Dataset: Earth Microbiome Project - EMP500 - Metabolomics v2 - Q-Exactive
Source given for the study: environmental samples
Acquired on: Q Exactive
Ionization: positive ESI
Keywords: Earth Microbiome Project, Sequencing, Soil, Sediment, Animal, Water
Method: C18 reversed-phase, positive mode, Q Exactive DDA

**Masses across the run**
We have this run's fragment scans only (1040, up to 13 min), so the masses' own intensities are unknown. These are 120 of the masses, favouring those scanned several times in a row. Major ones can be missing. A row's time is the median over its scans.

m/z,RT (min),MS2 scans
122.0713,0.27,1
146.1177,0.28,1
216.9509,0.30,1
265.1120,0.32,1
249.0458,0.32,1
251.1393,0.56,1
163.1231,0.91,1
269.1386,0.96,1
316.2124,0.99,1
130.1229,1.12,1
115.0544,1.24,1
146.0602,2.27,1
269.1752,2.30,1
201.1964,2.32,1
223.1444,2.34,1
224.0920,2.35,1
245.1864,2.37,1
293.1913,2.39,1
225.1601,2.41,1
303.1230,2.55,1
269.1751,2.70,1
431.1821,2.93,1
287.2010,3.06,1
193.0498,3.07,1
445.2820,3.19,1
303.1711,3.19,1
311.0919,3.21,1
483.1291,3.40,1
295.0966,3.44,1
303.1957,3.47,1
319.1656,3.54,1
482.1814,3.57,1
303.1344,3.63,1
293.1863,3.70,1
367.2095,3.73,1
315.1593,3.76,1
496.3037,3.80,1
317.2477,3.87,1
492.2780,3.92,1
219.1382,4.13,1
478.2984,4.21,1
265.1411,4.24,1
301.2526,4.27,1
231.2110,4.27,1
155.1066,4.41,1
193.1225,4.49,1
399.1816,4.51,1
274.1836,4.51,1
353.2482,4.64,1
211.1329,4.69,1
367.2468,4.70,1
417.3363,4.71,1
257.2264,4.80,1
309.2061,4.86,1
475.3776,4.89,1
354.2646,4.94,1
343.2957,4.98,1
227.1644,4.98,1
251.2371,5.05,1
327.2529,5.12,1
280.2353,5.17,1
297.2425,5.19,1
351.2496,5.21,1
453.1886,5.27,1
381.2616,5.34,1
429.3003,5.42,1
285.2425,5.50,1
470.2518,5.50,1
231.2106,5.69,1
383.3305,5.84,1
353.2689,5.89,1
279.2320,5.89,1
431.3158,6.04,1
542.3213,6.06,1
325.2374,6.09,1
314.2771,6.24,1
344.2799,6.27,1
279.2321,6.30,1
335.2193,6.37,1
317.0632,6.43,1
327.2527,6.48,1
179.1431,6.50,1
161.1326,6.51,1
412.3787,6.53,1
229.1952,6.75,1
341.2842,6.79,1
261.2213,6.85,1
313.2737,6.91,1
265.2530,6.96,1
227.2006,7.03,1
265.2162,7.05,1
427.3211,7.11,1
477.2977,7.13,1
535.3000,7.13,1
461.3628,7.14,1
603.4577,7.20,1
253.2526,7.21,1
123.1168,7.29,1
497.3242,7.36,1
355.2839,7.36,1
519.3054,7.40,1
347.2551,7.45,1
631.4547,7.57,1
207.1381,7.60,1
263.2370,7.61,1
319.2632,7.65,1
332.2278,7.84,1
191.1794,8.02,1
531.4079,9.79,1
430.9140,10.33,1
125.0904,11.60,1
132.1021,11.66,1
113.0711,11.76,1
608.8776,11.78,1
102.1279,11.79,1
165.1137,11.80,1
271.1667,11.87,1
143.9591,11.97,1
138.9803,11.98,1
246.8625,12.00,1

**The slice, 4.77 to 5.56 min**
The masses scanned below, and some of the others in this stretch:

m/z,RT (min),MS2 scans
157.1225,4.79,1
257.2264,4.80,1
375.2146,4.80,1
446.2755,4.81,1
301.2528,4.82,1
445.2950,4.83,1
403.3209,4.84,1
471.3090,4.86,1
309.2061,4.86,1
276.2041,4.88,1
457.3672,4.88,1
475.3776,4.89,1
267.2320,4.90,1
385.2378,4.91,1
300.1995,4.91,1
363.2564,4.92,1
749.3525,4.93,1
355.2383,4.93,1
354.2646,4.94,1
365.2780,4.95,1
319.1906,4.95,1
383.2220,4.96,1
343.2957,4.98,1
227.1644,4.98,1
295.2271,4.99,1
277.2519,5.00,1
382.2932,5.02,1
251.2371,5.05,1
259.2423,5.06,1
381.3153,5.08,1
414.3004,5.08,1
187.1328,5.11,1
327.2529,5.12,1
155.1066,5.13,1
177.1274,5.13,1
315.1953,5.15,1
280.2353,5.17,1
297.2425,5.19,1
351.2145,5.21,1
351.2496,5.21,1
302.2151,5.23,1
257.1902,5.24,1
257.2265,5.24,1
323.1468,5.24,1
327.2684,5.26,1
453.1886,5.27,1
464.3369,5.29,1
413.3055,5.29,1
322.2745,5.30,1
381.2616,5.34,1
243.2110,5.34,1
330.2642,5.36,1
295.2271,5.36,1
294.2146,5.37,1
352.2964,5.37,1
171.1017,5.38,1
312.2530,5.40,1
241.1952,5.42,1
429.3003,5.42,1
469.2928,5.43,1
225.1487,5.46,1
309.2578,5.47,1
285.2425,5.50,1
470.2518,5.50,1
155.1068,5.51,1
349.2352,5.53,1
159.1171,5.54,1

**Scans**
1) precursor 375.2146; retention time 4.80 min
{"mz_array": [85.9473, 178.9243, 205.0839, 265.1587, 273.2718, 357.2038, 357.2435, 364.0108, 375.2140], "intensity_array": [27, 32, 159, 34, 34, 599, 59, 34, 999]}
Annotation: Composition C20H32NaO5+; not identified further.
Candidates for C20H32O5 [M+Na]+, with the chance of each:
Prostaglandin E2, CCCCCC(O)C=CC1C(O)CC(=O)C1CC=CCCCC(=O)O (0.10)
PGI2, CCCCCC(O)C=CC1C(O)CC2OC(=CCCCC(=O)O)CC21 (0.05)
other (0.85)
Assigned peaks:
m/z 205.0839 C10H14NaO3+
m/z 265.1587 C19H21O+
m/z 357.2038 C20H30NaO4+
m/z 375.2140 precursor

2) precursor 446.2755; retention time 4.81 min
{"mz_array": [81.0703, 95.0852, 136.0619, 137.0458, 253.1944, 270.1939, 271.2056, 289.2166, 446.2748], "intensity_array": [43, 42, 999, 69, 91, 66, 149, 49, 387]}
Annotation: Ion formula probably C22H40NO8+. This ion alone may not settle the call. Much of the strong signal is not assigned to this ion.

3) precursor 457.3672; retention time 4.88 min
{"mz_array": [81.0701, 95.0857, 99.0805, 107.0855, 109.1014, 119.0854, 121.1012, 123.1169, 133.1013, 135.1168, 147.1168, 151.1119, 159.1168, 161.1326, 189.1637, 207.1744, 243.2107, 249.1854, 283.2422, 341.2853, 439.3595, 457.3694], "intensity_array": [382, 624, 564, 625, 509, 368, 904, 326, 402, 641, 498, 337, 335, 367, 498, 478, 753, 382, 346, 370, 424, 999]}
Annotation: Level 3: related to the [M+H]+ ion of 22-Hydoxy-2-hopen-1-one, CC(C)(O)C1CCC2(C)C1CCC1(C)C2CCC2C3(C)C(=O)C=CC(C)(C)C3CCC21C, with +O (+15.9949 Da). 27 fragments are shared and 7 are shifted. Likely C30H48O3, observed as [M+H]+. Probably an extra oxygen (hydroxylated or oxidized form); the site is not known. Treat the relationship as a lead only.
Assigned peaks:
m/z 81.0701 C6H9+
m/z 95.0857 C7H11+
m/z 99.0805 C6H11O+
m/z 107.0855 C8H11+
m/z 109.1014 C8H13+
m/z 119.0854 C9H11+
m/z 123.1169 C9H15+
m/z 133.1013 C10H13+
m/z 135.1168 C10H15+
m/z 147.1168 C11H15+
m/z 151.1119 C10H15O+
m/z 159.1168 C12H15+
m/z 161.1326 C12H17+
m/z 189.1637 C14H21+
m/z 207.1744 C14H23O+
m/z 249.1854 C16H25O2+
m/z 457.3694 precursor

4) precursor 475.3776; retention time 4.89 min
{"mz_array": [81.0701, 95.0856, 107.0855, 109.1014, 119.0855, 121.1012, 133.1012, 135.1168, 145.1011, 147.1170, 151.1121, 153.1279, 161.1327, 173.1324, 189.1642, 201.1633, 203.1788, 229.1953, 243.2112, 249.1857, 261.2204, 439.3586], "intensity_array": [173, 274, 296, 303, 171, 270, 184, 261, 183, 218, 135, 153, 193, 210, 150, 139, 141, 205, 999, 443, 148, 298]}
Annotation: Composition C30H51O4+; not identified further.
Assigned peaks:
m/z 81.0701 C6H9+
m/z 95.0856 C7H11+
m/z 107.0855 C8H11+
m/z 109.1014 C8H13+
m/z 119.0855 C9H11+
m/z 133.1012 C10H13+
m/z 135.1168 C10H15+
m/z 145.1011 C11H13+
m/z 147.1170 C11H15+
m/z 151.1121 C10H15O+
m/z 153.1279 C10H17O+
m/z 161.1327 C12H17+
m/z 173.1324 C13H17+
m/z 189.1642 C14H21+
m/z 201.1633 C15H21+
m/z 203.1788 C15H23+
m/z 229.1953 C17H25+
m/z 243.2112 C18H27+
m/z 249.1857 C16H25O2+
m/z 439.3586 C30H47O2+

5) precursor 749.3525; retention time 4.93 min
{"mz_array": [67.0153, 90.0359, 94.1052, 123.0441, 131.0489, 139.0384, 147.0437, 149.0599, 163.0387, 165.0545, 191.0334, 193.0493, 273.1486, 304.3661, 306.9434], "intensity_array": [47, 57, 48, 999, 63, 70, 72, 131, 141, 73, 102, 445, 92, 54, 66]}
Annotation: Fragments with one fitting formula: 131.0489 C9H7O+, 123.0441 C7H7O2+. Tentative formulas, best first: C42H53O12+, score 0.42. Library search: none.

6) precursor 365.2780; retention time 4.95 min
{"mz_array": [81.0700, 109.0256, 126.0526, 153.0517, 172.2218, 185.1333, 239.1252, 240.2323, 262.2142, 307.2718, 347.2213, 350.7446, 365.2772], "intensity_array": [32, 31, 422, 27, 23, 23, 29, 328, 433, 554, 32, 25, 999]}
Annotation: [M+Na]+ of C19H38N2O3: Lauramidopropyl betaine, CCCCCCCCCCCC(=O)NCCC[N+](C)(C)CC(=O)[O-], or an isomer much like it.
Assigned peaks:
m/z 81.0700 C6H9+
m/z 109.0256 C4H6NaO2+
m/z 126.0526 C4H9NNaO2+
m/z 153.0517 C6H10NaO3+
m/z 185.1333 C14H17+
m/z 240.2323 C15H30NO+
m/z 262.2142 C15H29NNaO+
m/z 307.2718 C17H36N2NaO+
m/z 365.2772 precursor

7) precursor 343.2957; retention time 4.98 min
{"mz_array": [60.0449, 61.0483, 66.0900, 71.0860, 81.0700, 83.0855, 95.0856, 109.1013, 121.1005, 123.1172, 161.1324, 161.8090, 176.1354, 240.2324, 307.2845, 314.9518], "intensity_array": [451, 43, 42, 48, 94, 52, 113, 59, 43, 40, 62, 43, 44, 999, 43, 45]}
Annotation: Appears at about the same time as scan 6, and together they fit one molecule, C19H38N2O3, as [M+Na]+ there and [M+H]+ here. So this ion is probably C19H39N2O3+.
Assigned peaks:
m/z 60.0449 C2H6NO+
m/z 71.0860 C5H11+
m/z 81.0700 C6H9+
m/z 83.0855 C6H11+
m/z 95.0856 C7H11+
m/z 109.1013 C8H13+
m/z 123.1172 C9H15+
m/z 161.1324 C12H17+
m/z 240.2324 C15H30NO+

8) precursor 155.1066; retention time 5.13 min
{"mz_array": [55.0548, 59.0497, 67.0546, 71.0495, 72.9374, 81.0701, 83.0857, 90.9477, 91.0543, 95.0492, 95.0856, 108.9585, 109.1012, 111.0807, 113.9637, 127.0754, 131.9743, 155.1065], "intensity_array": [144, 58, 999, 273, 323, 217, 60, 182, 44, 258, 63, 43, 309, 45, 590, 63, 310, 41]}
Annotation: C9H15O2+; most likely C9H14O2 as [M+H]+. No structure assigned.
Assigned peaks:
m/z 55.0548 C4H7+
m/z 59.0497 C3H7O+
m/z 67.0546 C5H7+
m/z 71.0495 C4H7O+
m/z 81.0701 C6H9+
m/z 83.0857 C6H11+
m/z 91.0543 C7H7+
m/z 95.0492 C6H7O+
m/z 95.0856 C7H11+
m/z 109.1012 C8H13+
m/z 111.0807 C7H11O+
m/z 127.0754 C7H11O2+
m/z 155.1065 precursor

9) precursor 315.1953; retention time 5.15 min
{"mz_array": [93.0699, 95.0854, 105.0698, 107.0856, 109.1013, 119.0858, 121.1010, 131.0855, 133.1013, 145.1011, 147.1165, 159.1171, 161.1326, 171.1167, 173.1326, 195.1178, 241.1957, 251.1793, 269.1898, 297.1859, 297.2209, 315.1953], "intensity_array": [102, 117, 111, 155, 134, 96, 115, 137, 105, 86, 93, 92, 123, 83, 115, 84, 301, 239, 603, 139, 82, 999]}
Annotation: Level 3: related to the [M+H-H2O]+ ion of a known compound, C=C1CCC2C(C)(C(=O)O)CCCC2(C)C1CCC(=CCO)CO, with -H4 (-4.0313 Da). (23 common, 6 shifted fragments) That gives C20H27O3+. The scaffold is a hypothesis.
Assigned peaks:
m/z 93.0699 C7H9+
m/z 95.0854 C7H11+
m/z 105.0698 C8H9+
m/z 107.0856 C8H11+
m/z 109.1013 C8H13+
m/z 119.0858 C9H11+
m/z 131.0855 C10H11+
m/z 133.1013 C10H13+
m/z 145.1011 C11H13+
m/z 147.1165 C11H15+
m/z 159.1171 C12H15+
m/z 161.1326 C12H17+
m/z 171.1167 C13H15+
m/z 173.1326 C13H17+
m/z 195.1178 C15H15+
m/z 251.1793 C19H23+
m/z 269.1898 C19H25O+
m/z 297.1859 C20H25O2+
m/z 315.1953 precursor

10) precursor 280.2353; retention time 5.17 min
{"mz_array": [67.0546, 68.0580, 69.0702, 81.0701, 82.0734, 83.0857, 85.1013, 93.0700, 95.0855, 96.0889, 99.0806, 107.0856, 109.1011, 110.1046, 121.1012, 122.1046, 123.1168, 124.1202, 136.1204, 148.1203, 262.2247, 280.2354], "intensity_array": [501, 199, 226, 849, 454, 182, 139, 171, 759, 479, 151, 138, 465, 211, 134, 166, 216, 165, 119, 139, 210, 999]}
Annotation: Composition C18H31O2+; not identified further. Class: Fatty Acyls. The selected precursor is its M+1 isotope peak.

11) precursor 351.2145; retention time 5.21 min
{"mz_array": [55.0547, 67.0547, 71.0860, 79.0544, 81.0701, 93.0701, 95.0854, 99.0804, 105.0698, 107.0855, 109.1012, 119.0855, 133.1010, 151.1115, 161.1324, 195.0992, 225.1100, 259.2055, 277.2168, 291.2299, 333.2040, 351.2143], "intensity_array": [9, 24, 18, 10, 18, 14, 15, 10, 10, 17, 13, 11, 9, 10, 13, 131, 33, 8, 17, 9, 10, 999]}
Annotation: C18H32NaO5+; most likely C18H32O5 as [M+Na]+. No structure assigned.
Assigned peaks:
m/z 55.0547 C4H7+
m/z 67.0547 C5H7+
m/z 71.0860 C5H11+
m/z 79.0544 C6H7+
m/z 81.0701 C6H9+
m/z 93.0701 C7H9+
m/z 95.0854 C7H11+
m/z 99.0804 C6H11O+
m/z 105.0698 C8H9+
m/z 107.0855 C8H11+
m/z 109.1012 C8H13+
m/z 119.0855 C9H11+
m/z 133.1010 C10H13+
m/z 151.1115 C10H15O+
m/z 161.1324 C12H17+
m/z 195.0992 C9H16NaO3+
m/z 225.1100 C10H18NaO4+
m/z 259.2055 C18H27O+
m/z 277.2168 C18H29O2+
m/z 333.2040 C18H30NaO4+
m/z 351.2143 precursor

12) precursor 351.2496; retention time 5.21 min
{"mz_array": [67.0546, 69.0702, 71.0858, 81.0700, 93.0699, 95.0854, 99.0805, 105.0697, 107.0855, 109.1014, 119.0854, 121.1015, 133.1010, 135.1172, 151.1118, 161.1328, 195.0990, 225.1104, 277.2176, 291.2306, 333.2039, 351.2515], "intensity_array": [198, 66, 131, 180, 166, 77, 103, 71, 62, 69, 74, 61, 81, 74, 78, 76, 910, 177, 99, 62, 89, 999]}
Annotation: Fragments with one fitting formula: 151.1118 C10H15O+, 135.1172 C10H15+, 133.1010 C10H13+, 119.0854 C9H11+, 109.1014 C8H13+, 107.0855 C8H11+, 105.0697 C8H9+, 99.0805 C6H11O+, 95.0854 C7H11+, 93.0699 C7H9+, 81.0700 C6H9+, 71.0858 C5H11+, 69.0702 C5H9+, 67.0546 C5H7+. No confident formula. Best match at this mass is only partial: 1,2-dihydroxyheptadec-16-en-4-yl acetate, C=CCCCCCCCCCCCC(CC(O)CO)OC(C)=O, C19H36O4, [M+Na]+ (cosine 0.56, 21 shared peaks).

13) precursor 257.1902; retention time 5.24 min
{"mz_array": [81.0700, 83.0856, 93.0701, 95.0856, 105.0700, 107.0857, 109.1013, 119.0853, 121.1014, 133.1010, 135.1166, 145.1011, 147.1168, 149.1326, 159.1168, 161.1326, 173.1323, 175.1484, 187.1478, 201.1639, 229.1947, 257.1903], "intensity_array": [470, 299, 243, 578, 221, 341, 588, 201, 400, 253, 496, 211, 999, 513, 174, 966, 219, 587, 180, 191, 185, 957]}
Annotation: Level 3: related to the [M+H-H2O]+ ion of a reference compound, CC(C=O)=CCCC(C)C1CCC(C)C12CC=C(C)C(O)C2, with -C2H6 (-30.0470 Da). (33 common, 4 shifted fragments) Ion formula C18H25O+. The scaffold is a hypothesis.
Assigned peaks:
m/z 81.0700 C6H9+
m/z 83.0856 C6H11+
m/z 93.0701 C7H9+
m/z 95.0856 C7H11+
m/z 105.0700 C8H9+
m/z 107.0857 C8H11+
m/z 109.1013 C8H13+
m/z 119.0853 C9H11+
m/z 133.1010 C10H13+
m/z 135.1166 C10H15+
m/z 145.1011 C11H13+
m/z 147.1168 C11H15+
m/z 149.1326 C11H17+
m/z 159.1168 C12H15+
m/z 161.1326 C12H17+
m/z 173.1323 C13H17+
m/z 175.1484 C13H19+
m/z 187.1478 C14H19+
m/z 201.1639 C15H21+
m/z 229.1947 C17H25+
m/z 257.1903 precursor

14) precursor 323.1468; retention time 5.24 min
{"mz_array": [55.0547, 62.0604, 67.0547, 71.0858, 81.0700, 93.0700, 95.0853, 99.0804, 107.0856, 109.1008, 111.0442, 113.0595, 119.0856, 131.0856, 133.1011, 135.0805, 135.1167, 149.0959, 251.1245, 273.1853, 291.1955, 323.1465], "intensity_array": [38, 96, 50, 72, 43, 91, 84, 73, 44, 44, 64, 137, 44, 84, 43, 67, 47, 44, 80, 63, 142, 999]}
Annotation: C15H24NaO6+; most likely C15H24O6 as [M+Na]+. No structure assigned.
Assigned peaks:
m/z 55.0547 C4H7+
m/z 67.0547 C5H7+
m/z 71.0858 C5H11+
m/z 81.0700 C6H9+
m/z 93.0700 C7H9+
m/z 95.0853 C7H11+
m/z 99.0804 C6H11O+
m/z 107.0856 C8H11+
m/z 109.1008 C8H13+
m/z 111.0442 C6H7O2+
m/z 113.0595 C6H9O2+
m/z 119.0856 C9H11+
m/z 131.0856 C10H11+
m/z 133.1011 C10H13+
m/z 135.0805 C9H11O+
m/z 135.1167 C10H15+
m/z 149.0959 C10H13O+
m/z 323.1465 precursor

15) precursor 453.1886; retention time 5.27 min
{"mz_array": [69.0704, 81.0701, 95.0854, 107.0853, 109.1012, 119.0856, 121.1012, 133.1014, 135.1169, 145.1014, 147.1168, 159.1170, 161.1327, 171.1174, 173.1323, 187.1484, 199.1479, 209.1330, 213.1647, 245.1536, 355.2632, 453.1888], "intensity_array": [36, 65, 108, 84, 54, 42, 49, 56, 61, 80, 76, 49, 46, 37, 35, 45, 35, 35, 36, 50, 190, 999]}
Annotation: Fragments with one fitting formula: 173.1323 C13H17+, 171.1174 C13H15+, 161.1327 C12H17+, 159.1170 C12H15+, 147.1168 C11H15+, 145.1014 C11H13+, 135.1169 C10H15+, 133.1014 C10H13+, 119.0856 C9H11+, 109.1012 C8H13+, 107.0853 C8H11+, 95.0854 C7H11+, 81.0701 C6H9+, 69.0704 C5H9+. No confident formula. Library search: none.

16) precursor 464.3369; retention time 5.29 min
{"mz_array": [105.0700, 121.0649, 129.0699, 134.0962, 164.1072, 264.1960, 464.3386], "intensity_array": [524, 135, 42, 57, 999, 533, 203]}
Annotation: Ion formula probably C27H46NO5+.
Assigned peaks:
m/z 105.0700 C8H9+
m/z 121.0649 C8H9O+
m/z 129.0699 C10H9+
m/z 134.0962 C9H12N+
m/z 164.1072 C10H14NO+
m/z 264.1960 C16H26NO2+
m/z 464.3386 precursor

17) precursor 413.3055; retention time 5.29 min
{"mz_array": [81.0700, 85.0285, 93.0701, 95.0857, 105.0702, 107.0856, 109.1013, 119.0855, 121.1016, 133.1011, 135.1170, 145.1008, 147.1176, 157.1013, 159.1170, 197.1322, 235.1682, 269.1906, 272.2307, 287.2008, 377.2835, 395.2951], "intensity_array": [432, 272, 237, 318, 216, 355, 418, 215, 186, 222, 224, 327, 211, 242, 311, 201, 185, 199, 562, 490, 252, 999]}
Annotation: Mass differences fit H2O to 395.2951, 2 H2O to 377.2835. Fragments with one fitting formula: 159.1170 C12H15+, 157.1013 C12H13+, 145.1008 C11H13+, 135.1170 C10H15+, 133.1011 C10H13+, 119.0855 C9H11+, 109.1013 C8H13+, 107.0856 C8H11+, 105.0702 C8H9+, 95.0857 C7H11+, 93.0701 C7H9+, 85.0285 C4H5O2+, 81.0700 C6H9+. No confident formula. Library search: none.

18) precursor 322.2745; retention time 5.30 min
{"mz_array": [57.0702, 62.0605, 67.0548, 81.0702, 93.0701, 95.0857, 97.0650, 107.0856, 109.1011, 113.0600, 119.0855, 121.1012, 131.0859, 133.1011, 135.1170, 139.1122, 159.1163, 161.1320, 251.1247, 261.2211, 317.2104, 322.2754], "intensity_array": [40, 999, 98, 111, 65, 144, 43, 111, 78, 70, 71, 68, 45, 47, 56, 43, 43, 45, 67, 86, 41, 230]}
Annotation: Lipid: NAE 18:3 (C20H35NO2, [M+H]+).
Assigned peaks:
m/z 57.0702 C4H9+
m/z 62.0605 C2H8NO+
m/z 67.0548 C5H7+
m/z 81.0702 C6H9+
m/z 93.0701 C7H9+
m/z 95.0857 C7H11+
m/z 97.0650 C6H9O+
m/z 107.0856 C8H11+
m/z 109.1011 C8H13+
m/z 113.0600 C6H9O2+
m/z 119.0855 C9H11+
m/z 131.0859 C10H11+
m/z 133.1011 C10H13+
m/z 135.1170 C10H15+
m/z 139.1122 C9H15O+
m/z 159.1163 C12H15+
m/z 161.1320 C12H17+
m/z 261.2211 C18H29O+
m/z 322.2754 precursor

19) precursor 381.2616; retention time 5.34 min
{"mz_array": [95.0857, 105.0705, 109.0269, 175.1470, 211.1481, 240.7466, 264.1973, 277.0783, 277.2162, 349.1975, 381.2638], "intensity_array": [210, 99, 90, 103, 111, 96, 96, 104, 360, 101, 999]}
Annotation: Ion formula probably C20H38NaO5+. This scan alone may not settle the call.
Assigned peaks:
m/z 95.0857 C7H11+
m/z 105.0705 C8H9+
m/z 109.0269 C4H6NaO2+
m/z 277.2162 C18H29O2+
m/z 381.2638 precursor

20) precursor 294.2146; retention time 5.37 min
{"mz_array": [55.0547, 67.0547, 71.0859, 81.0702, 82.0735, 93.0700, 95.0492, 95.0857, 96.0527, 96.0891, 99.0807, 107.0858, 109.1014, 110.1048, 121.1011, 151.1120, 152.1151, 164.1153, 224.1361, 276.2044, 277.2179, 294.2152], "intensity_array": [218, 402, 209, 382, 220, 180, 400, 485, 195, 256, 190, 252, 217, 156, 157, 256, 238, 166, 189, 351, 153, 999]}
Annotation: Composition C18H29O3+; not identified further. The selected precursor is its M+1 isotope peak.

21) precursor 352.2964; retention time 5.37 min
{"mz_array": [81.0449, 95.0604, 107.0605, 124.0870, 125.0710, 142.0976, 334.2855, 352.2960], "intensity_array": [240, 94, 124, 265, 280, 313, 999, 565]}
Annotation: C20H38N3O2+; most likely C20H37N3O2 as [M+H]+. No structure assigned.
Candidates for C20H37N3O2 [M+H]+, with the chance of each:
CCCCCCCCCCCCCC(=O)NC(CO)Cc1cnc[nH]1 (in silico) (0.21)
other (0.79)
Assigned peaks:
m/z 81.0449 C4H5N2+
m/z 95.0604 C5H7N2+
m/z 107.0605 C6H7N2+
m/z 124.0870 C6H10N3+
m/z 125.0710 C6H9N2O+
m/z 142.0976 C6H12N3O+
m/z 334.2855 C20H36N3O+
m/z 352.2960 precursor

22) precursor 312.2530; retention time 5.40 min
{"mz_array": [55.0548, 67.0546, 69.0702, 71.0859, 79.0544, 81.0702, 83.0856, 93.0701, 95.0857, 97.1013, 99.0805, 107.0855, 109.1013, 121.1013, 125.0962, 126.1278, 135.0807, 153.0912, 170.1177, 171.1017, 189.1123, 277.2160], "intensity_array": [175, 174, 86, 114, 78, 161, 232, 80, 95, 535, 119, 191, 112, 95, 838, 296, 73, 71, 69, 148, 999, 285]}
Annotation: Mass differences fit H2O + NH3 to 277.2160. Fragments with one fitting formula: 171.1017 C9H15O3+, 170.1177 C9H16NO2+, 153.0912 C9H13O2+, 126.1278 C8H16N+, 125.0962 C8H13O+, 109.1013 C8H13+, 107.0855 C8H11+, 99.0805 C6H11O+, 97.1013 C7H13+, 95.0857 C7H11+, 93.0701 C7H9+, 83.0856 C6H11+, 81.0702 C6H9+, 79.0544 C6H7+, 71.0859 C5H11+, 69.0702 C5H9+, 67.0546 C5H7+. No confident formula. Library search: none.

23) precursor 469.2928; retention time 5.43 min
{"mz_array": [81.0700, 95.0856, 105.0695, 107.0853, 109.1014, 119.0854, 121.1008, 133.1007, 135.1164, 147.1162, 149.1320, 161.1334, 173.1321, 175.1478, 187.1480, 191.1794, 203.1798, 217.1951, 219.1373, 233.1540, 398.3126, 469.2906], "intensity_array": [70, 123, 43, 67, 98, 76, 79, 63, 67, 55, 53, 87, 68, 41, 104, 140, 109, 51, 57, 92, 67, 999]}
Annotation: Ion formula probably C27H42NaO5+. This ion alone may not settle the call.
Assigned peaks:
m/z 81.0700 C6H9+
m/z 95.0856 C7H11+
m/z 105.0695 C8H9+
m/z 107.0853 C8H11+
m/z 109.1014 C8H13+
m/z 119.0854 C9H11+
m/z 133.1007 C10H13+
m/z 135.1164 C10H15+
m/z 147.1162 C11H15+
m/z 149.1320 C11H17+
m/z 161.1334 C12H17+
m/z 173.1321 C13H17+
m/z 175.1478 C13H19+
m/z 187.1480 C14H19+
m/z 191.1794 C14H23+
m/z 203.1798 C15H23+
m/z 217.1951 C16H25+
m/z 219.1373 C14H19O2+
m/z 233.1540 C15H21O2+
m/z 469.2906 precursor

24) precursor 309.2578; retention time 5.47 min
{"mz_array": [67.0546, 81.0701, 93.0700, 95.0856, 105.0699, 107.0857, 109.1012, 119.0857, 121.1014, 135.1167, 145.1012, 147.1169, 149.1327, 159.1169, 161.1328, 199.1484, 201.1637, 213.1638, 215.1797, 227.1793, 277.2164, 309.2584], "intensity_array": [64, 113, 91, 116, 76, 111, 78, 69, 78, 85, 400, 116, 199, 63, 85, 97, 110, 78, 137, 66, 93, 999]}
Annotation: Ion formula probably C23H33+. The call may need more than this one scan.
Assigned peaks:
m/z 67.0546 C5H7+
m/z 81.0701 C6H9+
m/z 93.0700 C7H9+
m/z 95.0856 C7H11+
m/z 105.0699 C8H9+
m/z 107.0857 C8H11+
m/z 109.1012 C8H13+
m/z 119.0857 C9H11+
m/z 135.1167 C10H15+
m/z 145.1012 C11H13+
m/z 147.1169 C11H15+
m/z 149.1327 C11H17+
m/z 159.1169 C12H15+
m/z 161.1328 C12H17+
m/z 199.1484 C15H19+
m/z 201.1637 C15H21+
m/z 213.1638 C16H21+
m/z 215.1797 C16H23+
m/z 227.1793 C17H23+
m/z 309.2584 precursor

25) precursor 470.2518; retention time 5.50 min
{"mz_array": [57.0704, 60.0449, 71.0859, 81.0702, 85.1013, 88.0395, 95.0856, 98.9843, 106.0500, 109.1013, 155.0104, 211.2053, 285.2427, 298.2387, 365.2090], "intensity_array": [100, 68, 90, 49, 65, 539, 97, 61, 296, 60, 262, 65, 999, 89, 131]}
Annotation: A weak lead: LPS 14:0, C20H40NO9P, [M+H]+.
Assigned peaks:
m/z 57.0704 C4H9+
m/z 60.0449 C2H6NO+
m/z 71.0859 C5H11+
m/z 81.0702 C6H9+
m/z 85.1013 C6H13+
m/z 88.0395 C3H6NO2+
m/z 95.0856 C7H11+
m/z 98.9843 H4O4P+
m/z 106.0500 C3H8NO3+
m/z 109.1013 C8H13+
m/z 155.0104 C3H8O5P+
m/z 211.2053 C14H27O+
m/z 285.2427 C17H33O3+
m/z 298.2387 C17H32NO3+
m/z 365.2090 C17H34O6P+

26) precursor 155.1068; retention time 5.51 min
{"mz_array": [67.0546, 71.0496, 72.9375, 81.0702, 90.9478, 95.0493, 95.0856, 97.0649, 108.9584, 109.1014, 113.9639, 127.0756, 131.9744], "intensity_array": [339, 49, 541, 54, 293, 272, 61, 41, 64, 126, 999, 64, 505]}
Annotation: C9H15O2+; most likely C9H14O2 as [M+H]+. No structure assigned. Much of the strong signal is not assigned to this ion.

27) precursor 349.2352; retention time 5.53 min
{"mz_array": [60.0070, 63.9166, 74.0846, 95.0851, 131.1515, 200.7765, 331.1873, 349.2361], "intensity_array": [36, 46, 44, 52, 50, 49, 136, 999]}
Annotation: Composition C19H34NaO4+; not identified further. This ion alone may not settle the call.

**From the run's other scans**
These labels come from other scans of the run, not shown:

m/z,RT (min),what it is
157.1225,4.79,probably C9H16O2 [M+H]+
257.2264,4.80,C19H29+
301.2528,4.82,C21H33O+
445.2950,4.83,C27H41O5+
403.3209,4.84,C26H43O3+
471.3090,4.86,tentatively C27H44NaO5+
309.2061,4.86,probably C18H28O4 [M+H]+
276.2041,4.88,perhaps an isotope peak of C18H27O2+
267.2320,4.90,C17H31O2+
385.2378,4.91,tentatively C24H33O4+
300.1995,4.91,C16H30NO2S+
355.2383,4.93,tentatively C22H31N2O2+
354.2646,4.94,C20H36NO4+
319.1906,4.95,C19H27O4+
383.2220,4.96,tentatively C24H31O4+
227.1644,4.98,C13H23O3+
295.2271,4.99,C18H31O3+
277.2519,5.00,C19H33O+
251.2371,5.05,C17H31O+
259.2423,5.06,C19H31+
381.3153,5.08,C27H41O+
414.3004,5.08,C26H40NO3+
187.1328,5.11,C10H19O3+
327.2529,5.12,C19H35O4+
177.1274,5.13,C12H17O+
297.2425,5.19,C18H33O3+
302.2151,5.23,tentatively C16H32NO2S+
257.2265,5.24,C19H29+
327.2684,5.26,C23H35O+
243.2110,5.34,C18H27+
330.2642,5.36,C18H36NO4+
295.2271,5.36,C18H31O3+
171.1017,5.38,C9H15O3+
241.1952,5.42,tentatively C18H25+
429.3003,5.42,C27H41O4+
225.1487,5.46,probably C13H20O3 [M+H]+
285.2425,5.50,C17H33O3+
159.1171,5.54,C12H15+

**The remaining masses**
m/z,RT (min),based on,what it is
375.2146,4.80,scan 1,C20H32NaO5+
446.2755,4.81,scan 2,tentatively C22H40NO8+ (the spectrum may be mixed)
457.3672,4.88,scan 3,probably C30H48O3 [M+H]+
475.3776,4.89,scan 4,C30H51O4+
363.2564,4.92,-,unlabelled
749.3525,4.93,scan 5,unlabelled
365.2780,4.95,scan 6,"Lauramidopropyl betaine or an isomer, C19H38N2O3 [M+Na]+, usually a lab contaminant"
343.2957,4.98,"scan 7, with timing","probably [M+H]+ of the molecule that gives 365.2780 (Lauramidopropyl betaine or an isomer), usually a lab contaminant"
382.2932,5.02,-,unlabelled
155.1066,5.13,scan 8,probably C9H14O2 [M+H]+
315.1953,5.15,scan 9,C20H27O3+
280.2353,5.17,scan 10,perhaps an isotope peak of C18H31O2+
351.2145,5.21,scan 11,probably C18H32O5 [M+Na]+
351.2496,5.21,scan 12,unlabelled
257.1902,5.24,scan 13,C18H25O+
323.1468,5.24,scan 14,probably C15H24O6 [M+Na]+
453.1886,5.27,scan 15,unlabelled
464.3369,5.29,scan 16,tentatively C27H46NO5+
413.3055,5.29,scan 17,unlabelled
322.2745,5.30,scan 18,"NAE 18:3, C20H35NO2 [M+H]+"
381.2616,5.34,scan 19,tentatively C20H38NaO5+
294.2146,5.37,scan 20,perhaps an isotope peak of C18H29O3+
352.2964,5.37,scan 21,probably C20H37N3O2 [M+H]+
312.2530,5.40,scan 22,unlabelled
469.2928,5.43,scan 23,tentatively C27H42NaO5+
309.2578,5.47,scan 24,tentatively C23H33+
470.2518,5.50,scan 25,"tentatively LPS 14:0, C20H40NO9P [M+H]+"
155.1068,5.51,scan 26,probably C9H14O2 [M+H]+ (the spectrum may be mixed)
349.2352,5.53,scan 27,probably C19H34NaO4+

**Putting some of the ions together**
- At 4.95 min, 2 masses probably come from one molecule, Lauramidopropyl betaine or an isomer (C19H38N2O3), usually a lab contaminant: 365.2780 [M+Na]+ and 343.2957 [M+H]+.